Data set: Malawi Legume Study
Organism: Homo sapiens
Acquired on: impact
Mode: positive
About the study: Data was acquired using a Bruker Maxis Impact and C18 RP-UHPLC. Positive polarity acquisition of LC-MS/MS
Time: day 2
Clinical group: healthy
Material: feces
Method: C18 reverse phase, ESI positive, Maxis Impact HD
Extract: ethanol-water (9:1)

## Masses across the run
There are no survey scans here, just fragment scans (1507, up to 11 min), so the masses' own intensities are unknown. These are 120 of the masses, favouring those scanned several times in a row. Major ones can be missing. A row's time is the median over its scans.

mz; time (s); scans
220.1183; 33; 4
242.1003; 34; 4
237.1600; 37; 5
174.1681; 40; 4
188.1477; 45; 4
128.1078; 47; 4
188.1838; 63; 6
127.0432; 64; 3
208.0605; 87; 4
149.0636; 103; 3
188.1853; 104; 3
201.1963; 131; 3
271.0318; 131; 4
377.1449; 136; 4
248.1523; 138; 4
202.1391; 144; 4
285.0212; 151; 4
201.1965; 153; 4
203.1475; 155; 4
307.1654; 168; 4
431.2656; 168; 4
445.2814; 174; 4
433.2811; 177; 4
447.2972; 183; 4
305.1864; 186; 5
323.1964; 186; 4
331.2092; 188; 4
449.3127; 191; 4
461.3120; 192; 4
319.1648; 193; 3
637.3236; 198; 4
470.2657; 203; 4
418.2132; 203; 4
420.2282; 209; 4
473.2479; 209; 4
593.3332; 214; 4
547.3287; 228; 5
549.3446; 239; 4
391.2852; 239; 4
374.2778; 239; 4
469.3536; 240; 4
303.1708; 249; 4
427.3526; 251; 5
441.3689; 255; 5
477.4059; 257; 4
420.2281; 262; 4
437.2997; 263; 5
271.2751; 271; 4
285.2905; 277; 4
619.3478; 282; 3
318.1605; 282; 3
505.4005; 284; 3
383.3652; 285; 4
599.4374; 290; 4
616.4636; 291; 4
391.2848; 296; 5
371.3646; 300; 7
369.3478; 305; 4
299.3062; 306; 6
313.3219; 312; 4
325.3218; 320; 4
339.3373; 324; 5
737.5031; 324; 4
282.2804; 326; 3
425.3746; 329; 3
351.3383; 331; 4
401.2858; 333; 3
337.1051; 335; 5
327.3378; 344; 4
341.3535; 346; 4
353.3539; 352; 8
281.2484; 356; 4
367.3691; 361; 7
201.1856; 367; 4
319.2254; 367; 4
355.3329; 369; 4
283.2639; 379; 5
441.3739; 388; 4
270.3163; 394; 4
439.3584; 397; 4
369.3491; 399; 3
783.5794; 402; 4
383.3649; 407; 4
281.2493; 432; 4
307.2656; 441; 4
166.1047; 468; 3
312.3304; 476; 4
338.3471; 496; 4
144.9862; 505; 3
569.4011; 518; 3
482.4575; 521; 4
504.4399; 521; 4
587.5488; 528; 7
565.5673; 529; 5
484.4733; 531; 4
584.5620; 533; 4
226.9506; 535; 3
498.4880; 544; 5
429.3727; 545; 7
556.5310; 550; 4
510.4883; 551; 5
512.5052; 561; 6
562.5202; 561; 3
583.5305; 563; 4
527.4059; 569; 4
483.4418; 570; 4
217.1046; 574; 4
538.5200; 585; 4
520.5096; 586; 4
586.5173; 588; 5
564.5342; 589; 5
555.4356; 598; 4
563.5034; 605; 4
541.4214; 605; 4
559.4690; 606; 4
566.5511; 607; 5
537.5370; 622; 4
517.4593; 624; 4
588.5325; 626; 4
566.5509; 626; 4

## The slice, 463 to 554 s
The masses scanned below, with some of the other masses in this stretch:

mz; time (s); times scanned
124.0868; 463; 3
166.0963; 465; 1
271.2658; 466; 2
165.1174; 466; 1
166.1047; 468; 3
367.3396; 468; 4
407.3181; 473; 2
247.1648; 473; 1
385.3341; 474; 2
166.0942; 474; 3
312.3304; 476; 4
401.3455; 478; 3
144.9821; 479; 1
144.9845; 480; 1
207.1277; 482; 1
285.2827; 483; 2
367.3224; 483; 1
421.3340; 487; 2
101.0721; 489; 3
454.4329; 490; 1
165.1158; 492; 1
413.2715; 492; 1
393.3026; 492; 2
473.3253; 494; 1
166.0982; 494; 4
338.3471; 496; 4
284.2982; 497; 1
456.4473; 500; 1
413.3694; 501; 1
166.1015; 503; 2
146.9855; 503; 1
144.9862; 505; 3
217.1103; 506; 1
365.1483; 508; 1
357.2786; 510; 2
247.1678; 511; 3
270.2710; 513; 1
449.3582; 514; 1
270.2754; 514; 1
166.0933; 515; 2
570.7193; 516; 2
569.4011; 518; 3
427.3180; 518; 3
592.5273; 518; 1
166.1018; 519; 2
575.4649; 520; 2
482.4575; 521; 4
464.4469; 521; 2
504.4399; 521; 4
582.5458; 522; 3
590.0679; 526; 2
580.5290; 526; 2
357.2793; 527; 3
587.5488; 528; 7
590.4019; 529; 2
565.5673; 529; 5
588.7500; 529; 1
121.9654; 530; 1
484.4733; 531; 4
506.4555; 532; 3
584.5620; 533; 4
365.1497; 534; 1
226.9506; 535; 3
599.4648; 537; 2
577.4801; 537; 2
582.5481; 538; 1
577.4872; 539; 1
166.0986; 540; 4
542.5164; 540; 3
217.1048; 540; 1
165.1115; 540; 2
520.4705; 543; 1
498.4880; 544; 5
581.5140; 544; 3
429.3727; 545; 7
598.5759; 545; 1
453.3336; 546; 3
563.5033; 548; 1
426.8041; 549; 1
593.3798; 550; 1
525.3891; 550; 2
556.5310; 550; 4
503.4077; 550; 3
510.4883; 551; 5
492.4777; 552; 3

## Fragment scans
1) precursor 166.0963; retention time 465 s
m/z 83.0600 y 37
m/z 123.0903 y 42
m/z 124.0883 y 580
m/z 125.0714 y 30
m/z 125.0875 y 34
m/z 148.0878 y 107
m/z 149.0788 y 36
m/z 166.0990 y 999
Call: Ion C8H12N3O+, likely [M+H]+ of C8H11N3O; structure open.

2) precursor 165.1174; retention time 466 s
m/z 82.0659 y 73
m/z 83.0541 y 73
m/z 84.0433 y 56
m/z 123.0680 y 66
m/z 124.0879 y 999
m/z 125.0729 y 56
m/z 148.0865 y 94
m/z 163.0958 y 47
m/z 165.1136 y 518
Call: No annotation.

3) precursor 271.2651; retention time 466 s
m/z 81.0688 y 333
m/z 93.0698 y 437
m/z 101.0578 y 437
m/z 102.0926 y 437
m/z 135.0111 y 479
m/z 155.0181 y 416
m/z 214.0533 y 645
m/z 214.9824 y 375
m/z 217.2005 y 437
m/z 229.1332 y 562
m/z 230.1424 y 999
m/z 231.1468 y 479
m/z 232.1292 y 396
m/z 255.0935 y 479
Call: Ion formula probably C17H35O2+. A better scan would help confirm this.

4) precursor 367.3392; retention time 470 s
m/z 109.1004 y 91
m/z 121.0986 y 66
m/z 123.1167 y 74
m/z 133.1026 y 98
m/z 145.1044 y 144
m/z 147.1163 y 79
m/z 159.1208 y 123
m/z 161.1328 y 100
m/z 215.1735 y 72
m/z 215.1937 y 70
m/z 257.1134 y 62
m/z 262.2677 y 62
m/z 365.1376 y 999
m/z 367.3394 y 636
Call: Fragments with one fitting formula: 161.1328 C12H17+, 147.1163 C11H15+, 123.1167 C9H15+.

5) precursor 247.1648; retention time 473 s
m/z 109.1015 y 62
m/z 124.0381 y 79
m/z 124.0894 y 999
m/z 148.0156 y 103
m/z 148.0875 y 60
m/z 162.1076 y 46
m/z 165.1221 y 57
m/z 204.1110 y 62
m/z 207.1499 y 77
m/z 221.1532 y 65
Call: Fragments with one fitting formula: 109.1015 C8H13+. Formula candidates: C11H23N2O4+ 0.17.

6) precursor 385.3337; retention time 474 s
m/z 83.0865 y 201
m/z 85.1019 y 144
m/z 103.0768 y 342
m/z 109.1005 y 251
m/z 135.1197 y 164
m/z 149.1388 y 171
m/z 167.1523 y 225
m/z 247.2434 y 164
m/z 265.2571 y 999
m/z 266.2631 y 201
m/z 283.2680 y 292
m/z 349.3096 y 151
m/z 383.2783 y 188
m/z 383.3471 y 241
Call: Ion formula C23H45O4+; adduct and structure open. A better scan would help confirm this. Much of the strong signal is not assigned to this ion.

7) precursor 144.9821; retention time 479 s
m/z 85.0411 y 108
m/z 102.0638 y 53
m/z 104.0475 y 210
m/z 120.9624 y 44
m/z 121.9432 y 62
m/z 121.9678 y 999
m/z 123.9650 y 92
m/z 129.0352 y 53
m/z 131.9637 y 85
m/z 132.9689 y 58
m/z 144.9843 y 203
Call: Reads as inorganic or metal-containing ion.

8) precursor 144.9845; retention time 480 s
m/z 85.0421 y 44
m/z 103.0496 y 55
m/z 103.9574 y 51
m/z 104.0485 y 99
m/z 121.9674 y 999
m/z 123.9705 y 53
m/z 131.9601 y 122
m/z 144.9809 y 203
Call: Reads as inorganic or metal-containing ion. A better scan would help confirm this.

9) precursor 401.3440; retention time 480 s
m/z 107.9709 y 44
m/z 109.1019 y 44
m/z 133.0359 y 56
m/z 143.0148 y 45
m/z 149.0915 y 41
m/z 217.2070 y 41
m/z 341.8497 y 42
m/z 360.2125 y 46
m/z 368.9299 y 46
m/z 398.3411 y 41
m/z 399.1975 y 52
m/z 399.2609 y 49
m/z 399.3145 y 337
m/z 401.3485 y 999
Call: Fragments with one fitting formula: 149.0915 C5H13N2O3+, 109.1019 C8H13+.

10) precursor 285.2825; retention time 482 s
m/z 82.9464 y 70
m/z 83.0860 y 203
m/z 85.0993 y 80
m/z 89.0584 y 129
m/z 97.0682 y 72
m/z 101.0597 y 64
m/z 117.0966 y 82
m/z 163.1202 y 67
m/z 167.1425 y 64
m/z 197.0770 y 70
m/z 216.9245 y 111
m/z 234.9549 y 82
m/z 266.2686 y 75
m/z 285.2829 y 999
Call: Fragments with one fitting formula: 83.0860 C6H11+.

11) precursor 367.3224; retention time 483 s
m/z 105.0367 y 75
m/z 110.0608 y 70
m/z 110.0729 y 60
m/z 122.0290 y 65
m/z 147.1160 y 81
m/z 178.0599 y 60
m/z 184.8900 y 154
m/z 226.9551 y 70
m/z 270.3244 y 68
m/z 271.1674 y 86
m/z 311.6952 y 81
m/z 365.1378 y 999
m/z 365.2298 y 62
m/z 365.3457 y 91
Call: Ion formula probably C23H43O3+. A better scan would help confirm this.

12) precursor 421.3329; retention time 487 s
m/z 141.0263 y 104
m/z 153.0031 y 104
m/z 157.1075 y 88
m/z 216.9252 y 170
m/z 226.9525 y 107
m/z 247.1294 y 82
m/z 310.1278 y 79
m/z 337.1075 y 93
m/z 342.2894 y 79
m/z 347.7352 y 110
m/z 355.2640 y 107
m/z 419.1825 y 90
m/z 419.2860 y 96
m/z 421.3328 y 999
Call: Ion formula probably C26H45O4+. A better scan would help confirm this.

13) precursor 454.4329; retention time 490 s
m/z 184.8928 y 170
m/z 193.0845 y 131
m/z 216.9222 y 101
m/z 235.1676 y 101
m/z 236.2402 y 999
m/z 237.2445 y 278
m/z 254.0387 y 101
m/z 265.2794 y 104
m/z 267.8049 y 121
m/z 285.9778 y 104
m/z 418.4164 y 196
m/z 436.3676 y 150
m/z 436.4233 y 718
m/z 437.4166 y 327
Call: Losses from the precursor: H2O to 436.4233.

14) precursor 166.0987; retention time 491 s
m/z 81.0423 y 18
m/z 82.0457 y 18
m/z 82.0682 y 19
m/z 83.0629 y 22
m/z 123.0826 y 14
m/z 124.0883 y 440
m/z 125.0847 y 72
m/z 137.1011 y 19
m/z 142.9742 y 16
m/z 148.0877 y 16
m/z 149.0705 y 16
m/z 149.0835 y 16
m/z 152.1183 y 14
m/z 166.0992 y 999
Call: Ion formula probably C8H12N3O+. A better scan would help confirm this.

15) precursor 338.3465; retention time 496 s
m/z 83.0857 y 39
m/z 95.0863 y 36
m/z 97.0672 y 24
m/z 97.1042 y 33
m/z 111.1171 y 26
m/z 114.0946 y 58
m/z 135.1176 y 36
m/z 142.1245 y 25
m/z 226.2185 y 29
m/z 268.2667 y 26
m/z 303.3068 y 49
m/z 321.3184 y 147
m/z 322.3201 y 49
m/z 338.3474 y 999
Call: Fragments with one fitting formula: 135.1176 C10H15+, 111.1171 C8H15+, 95.0863 C7H11+, 83.0857 C6H11+.

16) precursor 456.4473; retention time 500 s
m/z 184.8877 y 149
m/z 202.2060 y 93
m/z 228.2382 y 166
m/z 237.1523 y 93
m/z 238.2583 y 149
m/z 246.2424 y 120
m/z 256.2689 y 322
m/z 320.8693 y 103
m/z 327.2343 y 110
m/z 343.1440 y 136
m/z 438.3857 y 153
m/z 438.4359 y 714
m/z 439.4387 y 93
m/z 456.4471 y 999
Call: Losses from the precursor: H2O to 438.4359.

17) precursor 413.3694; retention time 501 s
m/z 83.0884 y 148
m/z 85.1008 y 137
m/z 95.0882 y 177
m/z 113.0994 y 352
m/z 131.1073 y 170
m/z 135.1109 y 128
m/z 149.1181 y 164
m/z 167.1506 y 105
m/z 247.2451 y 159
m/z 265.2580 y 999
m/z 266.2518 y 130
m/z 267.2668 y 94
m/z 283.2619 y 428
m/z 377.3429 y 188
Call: Fragments with one fitting formula: 149.1181 C7H17O3+, 131.1073 C7H15O2+, 85.1008 C6H13+.

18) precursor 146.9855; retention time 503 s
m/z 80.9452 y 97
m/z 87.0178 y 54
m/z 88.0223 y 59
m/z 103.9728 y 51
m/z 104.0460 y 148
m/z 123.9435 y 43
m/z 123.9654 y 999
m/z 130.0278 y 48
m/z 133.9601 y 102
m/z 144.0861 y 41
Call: Reads as inorganic or metal-containing ion.

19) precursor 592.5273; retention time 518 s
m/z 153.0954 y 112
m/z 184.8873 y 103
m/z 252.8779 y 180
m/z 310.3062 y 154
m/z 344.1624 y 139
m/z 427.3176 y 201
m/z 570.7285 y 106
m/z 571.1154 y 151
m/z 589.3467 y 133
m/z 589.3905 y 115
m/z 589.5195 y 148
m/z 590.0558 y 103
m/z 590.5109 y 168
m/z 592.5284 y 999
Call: Ion formula probably C35H71NNaO4+. This ion alone may not settle the call. Much of the strong signal is not assigned to this ion.

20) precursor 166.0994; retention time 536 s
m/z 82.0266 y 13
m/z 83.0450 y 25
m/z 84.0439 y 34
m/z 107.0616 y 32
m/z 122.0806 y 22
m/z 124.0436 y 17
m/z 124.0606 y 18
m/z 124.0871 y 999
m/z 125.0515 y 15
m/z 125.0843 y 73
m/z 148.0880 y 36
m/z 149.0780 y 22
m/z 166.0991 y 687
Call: Ion C8H12N3O+, likely [M+H]+ of C8H11N3O; structure open.
Peaks: 166.0991 = C8H12N3O+ (precursor); 124.0871 = C6H10N3+ (loss of C2H2O)
Candidates for C8H11N3O [M+H]+, with the chance of each: N-(2,4-diaminophenyl)acetamide, CC(=O)Nc1ccc(N)cc1N 0.06; CC(=O)Nc1ccc(C)c(N)n1 (in silico) 0.05; CC(=O)Nc1nc(N)ccc1C (in silico) 0.04; CC(=O)Nc1cc(C)cc(N)n1 (in silico) 0.04; not listed 0.81

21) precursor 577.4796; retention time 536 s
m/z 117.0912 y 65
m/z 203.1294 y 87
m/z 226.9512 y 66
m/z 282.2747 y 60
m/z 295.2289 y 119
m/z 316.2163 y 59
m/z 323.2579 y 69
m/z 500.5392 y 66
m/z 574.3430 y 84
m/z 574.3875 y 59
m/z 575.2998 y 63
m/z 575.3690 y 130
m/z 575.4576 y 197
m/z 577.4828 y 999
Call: Ion formula probably C36H65O5+. A better scan would help confirm this.

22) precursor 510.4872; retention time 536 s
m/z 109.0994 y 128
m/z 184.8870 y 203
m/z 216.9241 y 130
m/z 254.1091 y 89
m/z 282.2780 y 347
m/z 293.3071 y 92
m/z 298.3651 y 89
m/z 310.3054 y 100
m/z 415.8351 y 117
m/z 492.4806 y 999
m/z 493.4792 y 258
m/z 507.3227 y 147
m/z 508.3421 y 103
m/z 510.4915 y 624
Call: A weak lead: Cer 32:1;O2, C32H63NO3, [M+H]+.

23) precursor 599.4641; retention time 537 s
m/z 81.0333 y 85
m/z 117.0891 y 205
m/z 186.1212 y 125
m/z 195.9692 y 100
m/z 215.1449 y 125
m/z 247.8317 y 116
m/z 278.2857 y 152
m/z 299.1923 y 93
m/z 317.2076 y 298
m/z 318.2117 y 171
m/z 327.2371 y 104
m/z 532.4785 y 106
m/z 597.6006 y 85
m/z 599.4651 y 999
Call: Ion formula probably C38H63O5+. A better scan would help confirm this. Much of the strong signal is not assigned to this ion.

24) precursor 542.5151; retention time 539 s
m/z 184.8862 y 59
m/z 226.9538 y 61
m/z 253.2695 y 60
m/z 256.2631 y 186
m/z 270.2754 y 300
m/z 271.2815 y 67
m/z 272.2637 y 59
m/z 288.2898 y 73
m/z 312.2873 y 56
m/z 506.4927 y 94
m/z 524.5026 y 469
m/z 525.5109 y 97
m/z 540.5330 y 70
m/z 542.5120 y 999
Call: Ion C33H68NO4+, likely [M+H]+ of C33H67NO4; structure open.
Peaks: 542.5120 = C33H68NO4+ (precursor); 524.5026 = C33H66NO3+ (loss of H2O); 506.4927 = C33H64NO2+ (loss of 2 H2O); 288.2898 = C17H38NO2+; 256.2631 = C16H34NO+

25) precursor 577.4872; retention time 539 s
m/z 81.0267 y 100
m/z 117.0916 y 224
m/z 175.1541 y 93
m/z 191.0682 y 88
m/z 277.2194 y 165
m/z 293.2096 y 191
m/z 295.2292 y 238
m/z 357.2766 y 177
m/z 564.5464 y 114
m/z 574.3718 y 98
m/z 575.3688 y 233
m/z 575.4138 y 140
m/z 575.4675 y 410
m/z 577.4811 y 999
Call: Ion formula probably C36H65O5+. A better scan would help confirm this.

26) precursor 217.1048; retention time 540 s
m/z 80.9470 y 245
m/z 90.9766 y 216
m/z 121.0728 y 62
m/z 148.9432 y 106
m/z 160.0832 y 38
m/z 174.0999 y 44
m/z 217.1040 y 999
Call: Reads as inorganic or metal-containing ion. A better scan would help confirm this.

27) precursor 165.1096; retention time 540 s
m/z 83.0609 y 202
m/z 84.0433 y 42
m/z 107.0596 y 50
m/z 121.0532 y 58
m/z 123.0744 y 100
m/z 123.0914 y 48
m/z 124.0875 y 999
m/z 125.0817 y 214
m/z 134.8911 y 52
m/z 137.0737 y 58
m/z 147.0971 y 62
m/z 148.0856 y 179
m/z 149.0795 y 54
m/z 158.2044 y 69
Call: Fragments with one fitting formula: 83.0609 C4H7N2+.

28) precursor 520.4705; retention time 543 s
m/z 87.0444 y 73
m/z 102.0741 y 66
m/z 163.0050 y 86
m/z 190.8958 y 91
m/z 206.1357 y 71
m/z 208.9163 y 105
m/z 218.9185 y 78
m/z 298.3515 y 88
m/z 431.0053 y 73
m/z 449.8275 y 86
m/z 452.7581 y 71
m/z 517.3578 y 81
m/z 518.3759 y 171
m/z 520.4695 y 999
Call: Ion formula C31H63NNaO3+; adduct and structure open. This ion alone may not settle the call.

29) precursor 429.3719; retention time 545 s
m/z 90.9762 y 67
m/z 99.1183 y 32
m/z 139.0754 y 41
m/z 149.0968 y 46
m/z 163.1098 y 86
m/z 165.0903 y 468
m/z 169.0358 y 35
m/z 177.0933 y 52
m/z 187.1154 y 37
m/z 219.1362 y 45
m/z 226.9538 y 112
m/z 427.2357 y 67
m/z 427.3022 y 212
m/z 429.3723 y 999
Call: Ion formula C29H49O2+; adduct and structure open.

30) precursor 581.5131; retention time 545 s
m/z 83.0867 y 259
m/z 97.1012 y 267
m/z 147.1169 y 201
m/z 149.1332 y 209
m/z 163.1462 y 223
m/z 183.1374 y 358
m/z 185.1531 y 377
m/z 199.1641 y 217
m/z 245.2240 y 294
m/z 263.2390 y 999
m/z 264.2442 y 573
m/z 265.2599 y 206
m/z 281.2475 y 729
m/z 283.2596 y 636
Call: Tentatively 12-[(Z,12R)-12-hydroxyoctadec-9-enoyl]oxyoctadecanoic acid, CCCCCCC(O)CC=CCCCCCCCC(=O)OC(CCCCCC)CCCCCCCCCCC(=O)O or a related isomer (C36H68O5, [M+H]+).
Peaks: 281.2475 = C18H33O2+; 263.2390 = C18H31O+; 185.1531 = C11H21O2+; 183.1374 = C11H19O2+; 149.1332 = C11H17+; 147.1169 = C11H15+; 97.1012 = C7H13+; 83.0867 = C6H11+
Candidates for C36H68O5 [M+H]+, with the chance of each: 12-[(Z,12R)-12-hydroxyoctadec-9-enoyl]oxyoctadecanoic acid, CCCCCCC(O)CC=CCCCCCCCC(=O)OC(CCCCCC)CCCCCCCCCCC(=O)O 0.23; not listed 0.77

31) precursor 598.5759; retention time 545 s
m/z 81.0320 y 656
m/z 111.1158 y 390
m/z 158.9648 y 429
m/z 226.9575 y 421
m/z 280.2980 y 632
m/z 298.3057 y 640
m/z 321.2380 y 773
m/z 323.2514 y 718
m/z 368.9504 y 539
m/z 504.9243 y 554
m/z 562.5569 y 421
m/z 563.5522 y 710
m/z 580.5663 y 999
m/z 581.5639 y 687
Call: Ion formula probably C37H76NO4+. Much of the strong signal is not assigned to this ion.

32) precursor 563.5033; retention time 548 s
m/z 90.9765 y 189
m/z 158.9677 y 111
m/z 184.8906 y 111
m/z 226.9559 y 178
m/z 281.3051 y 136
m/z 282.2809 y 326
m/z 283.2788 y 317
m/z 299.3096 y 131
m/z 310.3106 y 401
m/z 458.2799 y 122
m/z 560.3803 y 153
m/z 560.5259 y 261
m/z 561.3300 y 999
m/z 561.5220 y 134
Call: Ion formula probably C36H67O4+. A better scan would help confirm this. Much of the strong signal is not assigned to this ion.

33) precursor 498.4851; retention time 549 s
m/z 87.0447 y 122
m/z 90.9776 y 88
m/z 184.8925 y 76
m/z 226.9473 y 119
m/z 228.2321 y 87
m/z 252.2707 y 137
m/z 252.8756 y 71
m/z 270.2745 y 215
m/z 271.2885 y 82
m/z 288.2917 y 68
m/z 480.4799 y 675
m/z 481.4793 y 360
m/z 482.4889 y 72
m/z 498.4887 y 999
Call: Fragments with one fitting formula: 87.0447 C4H7O2+.

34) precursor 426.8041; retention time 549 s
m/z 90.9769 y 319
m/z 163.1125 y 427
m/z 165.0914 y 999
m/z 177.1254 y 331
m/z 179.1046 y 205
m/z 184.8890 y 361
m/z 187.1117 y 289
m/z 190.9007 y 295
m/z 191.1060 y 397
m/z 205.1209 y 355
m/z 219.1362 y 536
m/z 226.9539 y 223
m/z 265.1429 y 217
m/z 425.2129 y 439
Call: Fragments with one fitting formula: 163.1125 C11H15O+.

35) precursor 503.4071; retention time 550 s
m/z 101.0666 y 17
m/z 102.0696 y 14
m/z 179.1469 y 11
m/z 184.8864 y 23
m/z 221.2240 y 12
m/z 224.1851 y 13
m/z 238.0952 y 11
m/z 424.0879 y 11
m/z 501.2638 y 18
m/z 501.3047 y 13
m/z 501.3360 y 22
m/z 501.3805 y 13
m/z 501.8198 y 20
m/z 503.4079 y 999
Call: Ion formula C30H56NaO4+; adduct and structure open. This ion alone may not settle the call.

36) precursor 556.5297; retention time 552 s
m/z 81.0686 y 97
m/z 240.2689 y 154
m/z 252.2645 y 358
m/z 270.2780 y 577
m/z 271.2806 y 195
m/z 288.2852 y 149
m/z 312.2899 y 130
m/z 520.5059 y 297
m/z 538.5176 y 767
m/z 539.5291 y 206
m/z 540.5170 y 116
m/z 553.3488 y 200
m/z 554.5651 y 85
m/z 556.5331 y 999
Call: Ion formula C34H70NO4+; adduct and structure open. A better scan would help confirm this.

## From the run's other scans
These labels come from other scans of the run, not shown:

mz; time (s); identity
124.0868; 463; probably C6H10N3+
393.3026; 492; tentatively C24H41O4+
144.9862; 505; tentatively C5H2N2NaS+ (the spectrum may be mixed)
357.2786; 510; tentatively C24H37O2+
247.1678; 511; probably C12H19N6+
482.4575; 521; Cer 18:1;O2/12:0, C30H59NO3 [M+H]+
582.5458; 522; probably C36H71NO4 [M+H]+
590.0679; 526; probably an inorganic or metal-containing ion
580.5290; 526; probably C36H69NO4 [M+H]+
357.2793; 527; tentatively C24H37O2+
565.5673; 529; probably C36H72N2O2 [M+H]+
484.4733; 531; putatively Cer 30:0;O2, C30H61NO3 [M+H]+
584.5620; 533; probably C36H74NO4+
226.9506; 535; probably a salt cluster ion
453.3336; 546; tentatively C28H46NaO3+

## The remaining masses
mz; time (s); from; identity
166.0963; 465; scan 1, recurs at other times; probably C8H11N3O [M+H]+ (perhaps background, or a peak's tail)
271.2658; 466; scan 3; tentatively C17H35O2+
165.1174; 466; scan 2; unlabelled
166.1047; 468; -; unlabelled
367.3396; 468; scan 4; unlabelled
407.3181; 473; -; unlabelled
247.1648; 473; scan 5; unlabelled
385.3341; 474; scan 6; probably C23H45O4+ (the spectrum may be mixed)
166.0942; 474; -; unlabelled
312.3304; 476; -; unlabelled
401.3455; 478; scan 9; unlabelled
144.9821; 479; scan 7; probably an inorganic or metal-containing ion
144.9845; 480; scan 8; probably an inorganic or metal-containing ion
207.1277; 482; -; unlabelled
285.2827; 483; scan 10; unlabelled
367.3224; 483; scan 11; tentatively C23H43O3+
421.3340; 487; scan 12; tentatively C26H45O4+
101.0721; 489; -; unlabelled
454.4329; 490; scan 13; unlabelled
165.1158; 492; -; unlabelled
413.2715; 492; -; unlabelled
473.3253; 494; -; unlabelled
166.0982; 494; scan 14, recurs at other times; tentatively C8H12N3O+ (perhaps background, or a peak's tail)
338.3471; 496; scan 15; unlabelled
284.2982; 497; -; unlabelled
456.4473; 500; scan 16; unlabelled
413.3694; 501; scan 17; unlabelled
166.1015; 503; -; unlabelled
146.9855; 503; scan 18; probably an inorganic or metal-containing ion
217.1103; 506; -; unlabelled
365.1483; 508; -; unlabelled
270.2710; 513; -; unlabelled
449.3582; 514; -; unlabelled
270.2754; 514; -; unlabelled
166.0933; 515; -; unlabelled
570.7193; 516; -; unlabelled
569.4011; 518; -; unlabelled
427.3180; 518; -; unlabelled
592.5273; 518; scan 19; tentatively C35H71NNaO4+ (the spectrum may be mixed)
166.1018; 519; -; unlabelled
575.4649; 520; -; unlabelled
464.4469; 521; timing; probably [M+H-H2O]+ of the molecule that gives 482.4575 (Cer 18:1;O2/12:0)
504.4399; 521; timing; probably [M+Na]+ of the molecule that gives 482.4575 (Cer 18:1;O2/12:0)
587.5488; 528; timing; probably [M+Na]+ of the molecule that gives 565.5673 (C36H72N2O2)
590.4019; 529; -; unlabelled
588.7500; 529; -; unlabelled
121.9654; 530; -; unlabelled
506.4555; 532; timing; probably [M+Na]+ of the molecule that gives 484.4733 (putatively Cer 30:0;O2)
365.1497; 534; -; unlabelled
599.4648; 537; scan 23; tentatively C38H63O5+ (the spectrum may be mixed)
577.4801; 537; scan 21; tentatively C36H65O5+
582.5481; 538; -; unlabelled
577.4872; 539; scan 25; tentatively C36H65O5+
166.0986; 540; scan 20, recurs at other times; probably C8H11N3O [M+H]+ (perhaps background, or a peak's tail)
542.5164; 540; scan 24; probably C33H67NO4 [M+H]+
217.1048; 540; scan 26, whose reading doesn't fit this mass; unlabelled
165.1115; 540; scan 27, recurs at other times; unlabelled (perhaps background, or a peak's tail)
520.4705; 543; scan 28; probably C31H63NNaO3+
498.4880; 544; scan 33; unlabelled
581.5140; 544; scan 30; tentatively 12-[(Z,12R)-12-hydroxyoctadec-9-enoyl]oxyoctadecanoic acid or an isomer, C36H68O5 [M+H]+
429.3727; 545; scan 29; probably C29H49O2+
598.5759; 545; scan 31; tentatively C37H76NO4+ (the spectrum may be mixed)
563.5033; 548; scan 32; tentatively C36H67O4+ (the spectrum may be mixed)
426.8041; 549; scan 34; unlabelled
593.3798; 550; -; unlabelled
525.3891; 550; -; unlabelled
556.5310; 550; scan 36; probably C34H70NO4+
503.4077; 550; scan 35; probably C30H56NaO4+
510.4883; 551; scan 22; tentatively Cer 32:1;O2, C32H63NO3 [M+H]+
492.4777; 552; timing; probably [M+H-H2O]+ of the molecule that gives 510.4883 (tentatively Cer 32:1;O2)

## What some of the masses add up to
- At 521 s, 3 masses probably come from one molecule, Cer 18:1;O2/12:0 (C30H59NO3): 482.4575 [M+H]+, 504.4399 [M+Na]+ and 464.4469 [M+H-H2O]+.
- At 529 s, 2 masses probably come from one molecule, C36H72N2O2: 565.5673 [M+H]+ and 587.5488 [M+Na]+.
- At 531 s, 2 masses probably come from one molecule, putatively Cer 30:0;O2 (C30H61NO3): 484.4733 [M+H]+ and 506.4555 [M+Na]+.
- At 551 s, 2 masses probably come from one molecule, tentatively Cer 32:1;O2 (C32H63NO3): 510.4883 [M+H]+ and 492.4777 [M+H-H2O]+.